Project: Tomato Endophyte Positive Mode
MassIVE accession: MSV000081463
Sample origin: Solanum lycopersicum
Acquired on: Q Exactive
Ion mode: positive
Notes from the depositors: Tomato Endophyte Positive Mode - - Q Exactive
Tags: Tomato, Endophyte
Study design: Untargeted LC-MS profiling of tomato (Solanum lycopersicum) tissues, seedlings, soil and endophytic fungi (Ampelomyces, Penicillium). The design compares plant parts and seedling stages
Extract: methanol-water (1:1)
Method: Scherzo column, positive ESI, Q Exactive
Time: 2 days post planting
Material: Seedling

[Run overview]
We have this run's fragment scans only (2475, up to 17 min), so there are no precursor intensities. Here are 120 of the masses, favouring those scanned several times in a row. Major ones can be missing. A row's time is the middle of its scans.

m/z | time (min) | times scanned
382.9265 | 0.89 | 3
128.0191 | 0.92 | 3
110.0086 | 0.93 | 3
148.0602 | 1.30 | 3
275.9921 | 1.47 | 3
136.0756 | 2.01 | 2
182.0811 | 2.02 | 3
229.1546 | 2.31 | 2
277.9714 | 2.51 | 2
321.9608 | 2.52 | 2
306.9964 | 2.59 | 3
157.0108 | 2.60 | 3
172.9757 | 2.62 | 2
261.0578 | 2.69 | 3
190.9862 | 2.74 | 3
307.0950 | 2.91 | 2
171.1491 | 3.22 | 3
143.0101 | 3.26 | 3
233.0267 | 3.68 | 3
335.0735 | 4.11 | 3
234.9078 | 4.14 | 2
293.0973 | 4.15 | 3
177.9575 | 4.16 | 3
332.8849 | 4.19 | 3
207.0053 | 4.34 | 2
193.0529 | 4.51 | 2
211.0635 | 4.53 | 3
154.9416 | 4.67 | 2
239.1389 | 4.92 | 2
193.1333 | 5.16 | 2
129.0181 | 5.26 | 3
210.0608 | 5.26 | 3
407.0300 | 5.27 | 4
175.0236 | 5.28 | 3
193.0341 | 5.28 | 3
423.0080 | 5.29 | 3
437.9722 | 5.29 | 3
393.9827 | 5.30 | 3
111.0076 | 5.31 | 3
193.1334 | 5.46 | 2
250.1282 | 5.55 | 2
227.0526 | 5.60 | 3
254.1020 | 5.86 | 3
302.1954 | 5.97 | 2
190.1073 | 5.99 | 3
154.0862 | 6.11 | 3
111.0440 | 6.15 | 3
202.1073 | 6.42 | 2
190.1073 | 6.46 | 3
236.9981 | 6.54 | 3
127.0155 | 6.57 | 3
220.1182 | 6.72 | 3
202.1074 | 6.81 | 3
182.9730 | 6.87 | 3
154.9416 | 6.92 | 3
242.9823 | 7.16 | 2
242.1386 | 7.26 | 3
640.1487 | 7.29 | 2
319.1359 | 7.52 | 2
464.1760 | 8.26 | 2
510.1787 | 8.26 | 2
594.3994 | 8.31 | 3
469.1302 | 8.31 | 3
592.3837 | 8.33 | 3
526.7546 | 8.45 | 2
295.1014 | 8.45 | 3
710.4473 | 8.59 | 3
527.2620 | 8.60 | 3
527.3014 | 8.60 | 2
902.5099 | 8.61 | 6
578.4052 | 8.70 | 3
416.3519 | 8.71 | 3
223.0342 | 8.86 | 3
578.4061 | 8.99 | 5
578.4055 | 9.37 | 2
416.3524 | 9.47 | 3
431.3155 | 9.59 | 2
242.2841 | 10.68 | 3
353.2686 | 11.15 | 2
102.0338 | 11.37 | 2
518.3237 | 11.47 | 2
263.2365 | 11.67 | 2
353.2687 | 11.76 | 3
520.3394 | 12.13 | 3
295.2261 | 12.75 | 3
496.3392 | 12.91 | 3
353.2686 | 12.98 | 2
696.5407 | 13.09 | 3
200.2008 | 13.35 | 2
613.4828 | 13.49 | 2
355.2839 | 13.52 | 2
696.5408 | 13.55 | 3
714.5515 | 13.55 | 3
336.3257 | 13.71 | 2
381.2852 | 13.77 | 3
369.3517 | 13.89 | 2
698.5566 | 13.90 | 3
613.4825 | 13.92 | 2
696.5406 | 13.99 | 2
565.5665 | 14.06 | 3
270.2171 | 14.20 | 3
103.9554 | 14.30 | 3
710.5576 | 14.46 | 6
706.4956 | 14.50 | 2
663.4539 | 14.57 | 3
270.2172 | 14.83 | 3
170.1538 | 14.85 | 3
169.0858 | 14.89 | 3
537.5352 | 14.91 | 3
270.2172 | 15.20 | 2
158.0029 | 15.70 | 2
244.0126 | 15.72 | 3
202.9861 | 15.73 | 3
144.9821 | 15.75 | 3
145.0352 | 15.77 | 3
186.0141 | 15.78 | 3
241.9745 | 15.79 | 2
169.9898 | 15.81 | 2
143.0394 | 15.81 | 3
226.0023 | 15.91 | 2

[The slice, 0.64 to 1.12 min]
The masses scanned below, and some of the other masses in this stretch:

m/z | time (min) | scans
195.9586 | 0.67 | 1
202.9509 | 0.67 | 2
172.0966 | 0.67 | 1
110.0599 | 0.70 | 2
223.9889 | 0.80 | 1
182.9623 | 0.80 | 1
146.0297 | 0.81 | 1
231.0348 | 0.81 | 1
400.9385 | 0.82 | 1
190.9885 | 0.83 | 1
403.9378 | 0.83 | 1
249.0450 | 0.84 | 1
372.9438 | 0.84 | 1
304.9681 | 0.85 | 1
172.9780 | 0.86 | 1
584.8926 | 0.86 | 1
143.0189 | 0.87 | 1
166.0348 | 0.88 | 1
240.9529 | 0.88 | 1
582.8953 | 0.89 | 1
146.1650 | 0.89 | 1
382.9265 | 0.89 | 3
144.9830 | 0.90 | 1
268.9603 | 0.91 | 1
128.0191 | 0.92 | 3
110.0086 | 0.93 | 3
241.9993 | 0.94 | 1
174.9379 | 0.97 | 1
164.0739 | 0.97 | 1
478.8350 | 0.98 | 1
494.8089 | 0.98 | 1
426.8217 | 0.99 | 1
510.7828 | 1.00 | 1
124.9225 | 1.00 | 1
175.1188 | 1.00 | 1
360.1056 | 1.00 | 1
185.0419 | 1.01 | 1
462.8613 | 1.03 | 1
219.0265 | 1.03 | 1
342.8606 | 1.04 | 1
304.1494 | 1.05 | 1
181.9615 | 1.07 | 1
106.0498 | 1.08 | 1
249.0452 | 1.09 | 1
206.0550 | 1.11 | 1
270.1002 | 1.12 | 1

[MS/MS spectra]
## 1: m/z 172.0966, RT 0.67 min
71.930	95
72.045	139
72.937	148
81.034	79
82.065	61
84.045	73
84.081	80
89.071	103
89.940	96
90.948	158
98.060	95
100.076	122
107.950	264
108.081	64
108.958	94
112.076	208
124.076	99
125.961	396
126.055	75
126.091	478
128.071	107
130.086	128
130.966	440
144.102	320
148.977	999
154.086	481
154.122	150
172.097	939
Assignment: Composition C8H14NO3+; not identified further.

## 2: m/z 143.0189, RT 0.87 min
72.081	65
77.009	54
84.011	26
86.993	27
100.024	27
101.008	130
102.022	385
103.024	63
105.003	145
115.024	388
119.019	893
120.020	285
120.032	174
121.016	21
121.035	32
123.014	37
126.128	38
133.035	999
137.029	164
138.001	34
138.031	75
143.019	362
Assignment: Reads as magnesium adduct ion (MgC4H7O4+). Estimated probability 0.67.

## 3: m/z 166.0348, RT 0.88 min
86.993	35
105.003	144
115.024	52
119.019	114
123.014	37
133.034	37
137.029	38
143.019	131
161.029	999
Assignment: Reads as magnesium adduct ion (MgC6H8NO3+). Estimated probability 0.56.

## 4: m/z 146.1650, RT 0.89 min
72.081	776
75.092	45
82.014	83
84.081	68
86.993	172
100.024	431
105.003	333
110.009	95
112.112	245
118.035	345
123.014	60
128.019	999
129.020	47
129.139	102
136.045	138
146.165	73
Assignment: Composition C7H20N3+; not identified further. Much of the strong signal is not assigned to this ion.

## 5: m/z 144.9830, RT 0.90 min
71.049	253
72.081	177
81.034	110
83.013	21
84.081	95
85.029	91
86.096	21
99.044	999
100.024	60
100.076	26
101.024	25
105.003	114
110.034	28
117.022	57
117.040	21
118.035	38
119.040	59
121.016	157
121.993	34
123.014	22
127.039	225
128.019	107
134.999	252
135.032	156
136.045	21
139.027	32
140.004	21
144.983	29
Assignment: Not annotated.

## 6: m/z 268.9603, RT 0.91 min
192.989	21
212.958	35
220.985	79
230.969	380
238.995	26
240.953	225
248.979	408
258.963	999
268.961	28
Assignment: Likely inorganic or metal-containing ion. Estimated probability 0.80.

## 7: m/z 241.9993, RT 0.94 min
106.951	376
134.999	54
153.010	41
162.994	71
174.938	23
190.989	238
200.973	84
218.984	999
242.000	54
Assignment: Likely inorganic or metal-containing ion. Estimated probability 0.80.

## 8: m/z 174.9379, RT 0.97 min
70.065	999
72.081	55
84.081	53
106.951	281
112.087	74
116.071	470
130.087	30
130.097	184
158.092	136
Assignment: Reads as salt cluster ion (C2H2O4Na2K+). Estimated probability 0.91.

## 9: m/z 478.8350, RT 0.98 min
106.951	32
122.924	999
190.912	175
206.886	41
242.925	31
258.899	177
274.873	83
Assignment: Likely inorganic or metal-containing ion. Estimated probability 0.80.

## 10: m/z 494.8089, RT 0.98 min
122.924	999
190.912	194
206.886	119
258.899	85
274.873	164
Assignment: Likely inorganic or metal-containing ion. Estimated probability 0.80.

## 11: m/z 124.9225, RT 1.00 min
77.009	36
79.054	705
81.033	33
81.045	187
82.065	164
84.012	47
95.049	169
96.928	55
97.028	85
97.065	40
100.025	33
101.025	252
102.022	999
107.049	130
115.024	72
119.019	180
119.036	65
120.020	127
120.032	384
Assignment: No confident match or formula.

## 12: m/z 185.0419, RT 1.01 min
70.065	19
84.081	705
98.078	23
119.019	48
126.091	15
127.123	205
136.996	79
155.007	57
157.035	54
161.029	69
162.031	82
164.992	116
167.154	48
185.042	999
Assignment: Not annotated.

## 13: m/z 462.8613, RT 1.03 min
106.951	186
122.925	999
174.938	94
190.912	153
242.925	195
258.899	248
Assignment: Likely inorganic or metal-containing ion. Estimated probability 0.80.

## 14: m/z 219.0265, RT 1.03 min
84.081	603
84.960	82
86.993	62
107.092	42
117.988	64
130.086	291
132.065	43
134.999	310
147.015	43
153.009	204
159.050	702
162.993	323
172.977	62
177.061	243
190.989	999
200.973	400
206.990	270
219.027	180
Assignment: No confident match or formula.

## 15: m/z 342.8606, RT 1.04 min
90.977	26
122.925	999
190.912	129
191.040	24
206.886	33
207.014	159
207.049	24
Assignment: Likely inorganic or metal-containing ion. Estimated probability 0.80.

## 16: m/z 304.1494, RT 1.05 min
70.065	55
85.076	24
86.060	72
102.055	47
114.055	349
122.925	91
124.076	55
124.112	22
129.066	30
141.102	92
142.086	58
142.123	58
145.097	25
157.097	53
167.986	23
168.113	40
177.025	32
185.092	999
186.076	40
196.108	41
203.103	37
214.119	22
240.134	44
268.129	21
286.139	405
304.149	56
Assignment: Likely Nicotianamine, NC(CCNC(CCN1CCC1C(=O)O)C(=O)O)C(=O)O (C12H21N3O6, [M+H]+). Estimated probability 0.75. Likely class: Carboxylic acids and derivatives.
Annotated peaks:
- 304.149 C12H22N3O6+ (precursor)
- 286.139 C12H20N3O5+ loss of H2O
- 240.134 C11H18N3O3+ loss of CH2O2 + H2O
- 196.108 C9H14N3O2+
- 186.076 C8H12NO4+ from *C(CCN1CCC1C(=O)O)C(=O)O
- 185.092 C8H13N2O3+
- 157.097 C7H13N2O2+
- 142.123 C8H16NO+
- 142.086 C7H12NO2+
- 141.102 C7H13N2O+
- 124.076 C7H10NO+
- 114.055 C5H8NO2+ from *CN1CCC1C(=O)O
- 102.055 C4H8NO2+
- 86.060 C4H8NO+
- 70.065 C4H8N+
Ranked candidates for C12H21N3O6 [M+H]+:
- Nicotianamine, NC(CCNC(CCN1CCC1C(=O)O)C(=O)O)C(=O)O, p=75%
- not listed, p=25%

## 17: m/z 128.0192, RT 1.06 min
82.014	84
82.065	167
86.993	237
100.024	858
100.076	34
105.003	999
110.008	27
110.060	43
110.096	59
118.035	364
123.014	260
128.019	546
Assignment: Reads as magnesium adduct ion (MgC3H6NO3+). Estimated probability 0.67.

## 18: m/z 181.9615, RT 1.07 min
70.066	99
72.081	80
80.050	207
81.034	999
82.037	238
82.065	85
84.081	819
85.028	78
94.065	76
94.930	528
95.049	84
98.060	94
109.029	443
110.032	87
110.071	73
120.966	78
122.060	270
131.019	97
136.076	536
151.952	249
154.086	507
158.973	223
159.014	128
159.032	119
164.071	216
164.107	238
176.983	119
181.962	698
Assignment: Likely inorganic or metal-containing ion. This scan alone may not settle the call. Estimated probability 0.78.

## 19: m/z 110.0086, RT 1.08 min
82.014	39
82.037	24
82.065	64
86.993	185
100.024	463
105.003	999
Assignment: Reads as magnesium adduct ion (MgC3H4NO2+). Estimated probability 0.96.

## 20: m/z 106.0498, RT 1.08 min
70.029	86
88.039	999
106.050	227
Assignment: Likely SERINE, NC(CO)C(=O)O (C3H7NO3, [M+H]+). Estimated probability 0.75.
Annotated peaks:
- 106.050 C3H8NO3+ (precursor)
- 88.039 C3H6NO2+ loss of H2O
- 70.029 C3H4NO+ loss of 2 H2O
Ranked candidates for C3H7NO3 [M+H]+:
- SERINE, NC(CO)C(=O)O, p=75%
- not listed, p=25%

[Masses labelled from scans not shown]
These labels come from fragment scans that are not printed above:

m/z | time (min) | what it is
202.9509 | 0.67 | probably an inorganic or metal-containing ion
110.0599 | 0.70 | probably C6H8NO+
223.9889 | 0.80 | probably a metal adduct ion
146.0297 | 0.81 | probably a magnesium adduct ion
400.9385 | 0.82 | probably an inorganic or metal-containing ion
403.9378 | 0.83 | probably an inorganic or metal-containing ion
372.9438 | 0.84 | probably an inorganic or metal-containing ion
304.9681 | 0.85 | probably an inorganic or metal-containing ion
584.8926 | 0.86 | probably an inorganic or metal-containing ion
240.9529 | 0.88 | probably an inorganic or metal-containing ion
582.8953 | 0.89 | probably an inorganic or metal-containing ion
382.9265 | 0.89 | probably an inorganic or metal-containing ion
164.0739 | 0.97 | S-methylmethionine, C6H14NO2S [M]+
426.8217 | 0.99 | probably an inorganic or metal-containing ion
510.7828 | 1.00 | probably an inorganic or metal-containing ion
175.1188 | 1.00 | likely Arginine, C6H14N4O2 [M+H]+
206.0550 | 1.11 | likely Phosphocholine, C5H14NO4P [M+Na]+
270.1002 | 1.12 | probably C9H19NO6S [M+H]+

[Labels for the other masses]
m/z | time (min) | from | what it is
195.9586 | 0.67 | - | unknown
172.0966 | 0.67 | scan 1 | probably C8H14NO3+
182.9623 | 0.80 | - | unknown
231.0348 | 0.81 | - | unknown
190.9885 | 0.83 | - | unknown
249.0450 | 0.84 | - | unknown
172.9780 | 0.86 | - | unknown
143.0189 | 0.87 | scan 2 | probably a magnesium adduct ion
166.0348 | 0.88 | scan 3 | probably a magnesium adduct ion
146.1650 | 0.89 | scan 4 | probably C7H20N3+ (the spectrum may be mixed)
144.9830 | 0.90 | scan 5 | unknown
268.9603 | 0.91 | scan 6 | probably an inorganic or metal-containing ion
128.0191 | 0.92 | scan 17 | probably a magnesium adduct ion
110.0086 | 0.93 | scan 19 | probably a magnesium adduct ion
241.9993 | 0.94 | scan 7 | probably an inorganic or metal-containing ion
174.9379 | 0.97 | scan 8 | probably a salt cluster ion
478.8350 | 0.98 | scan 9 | probably an inorganic or metal-containing ion
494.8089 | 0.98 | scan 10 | probably an inorganic or metal-containing ion
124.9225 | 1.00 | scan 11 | unknown
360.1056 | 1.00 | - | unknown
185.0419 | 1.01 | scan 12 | unknown
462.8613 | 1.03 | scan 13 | probably an inorganic or metal-containing ion
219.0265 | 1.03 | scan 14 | unknown
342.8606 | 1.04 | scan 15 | probably an inorganic or metal-containing ion
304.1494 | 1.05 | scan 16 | likely Nicotianamine, C12H21N3O6 [M+H]+
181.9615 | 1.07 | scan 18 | probably an inorganic or metal-containing ion
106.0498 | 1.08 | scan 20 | likely SERINE, C3H7NO3 [M+H]+
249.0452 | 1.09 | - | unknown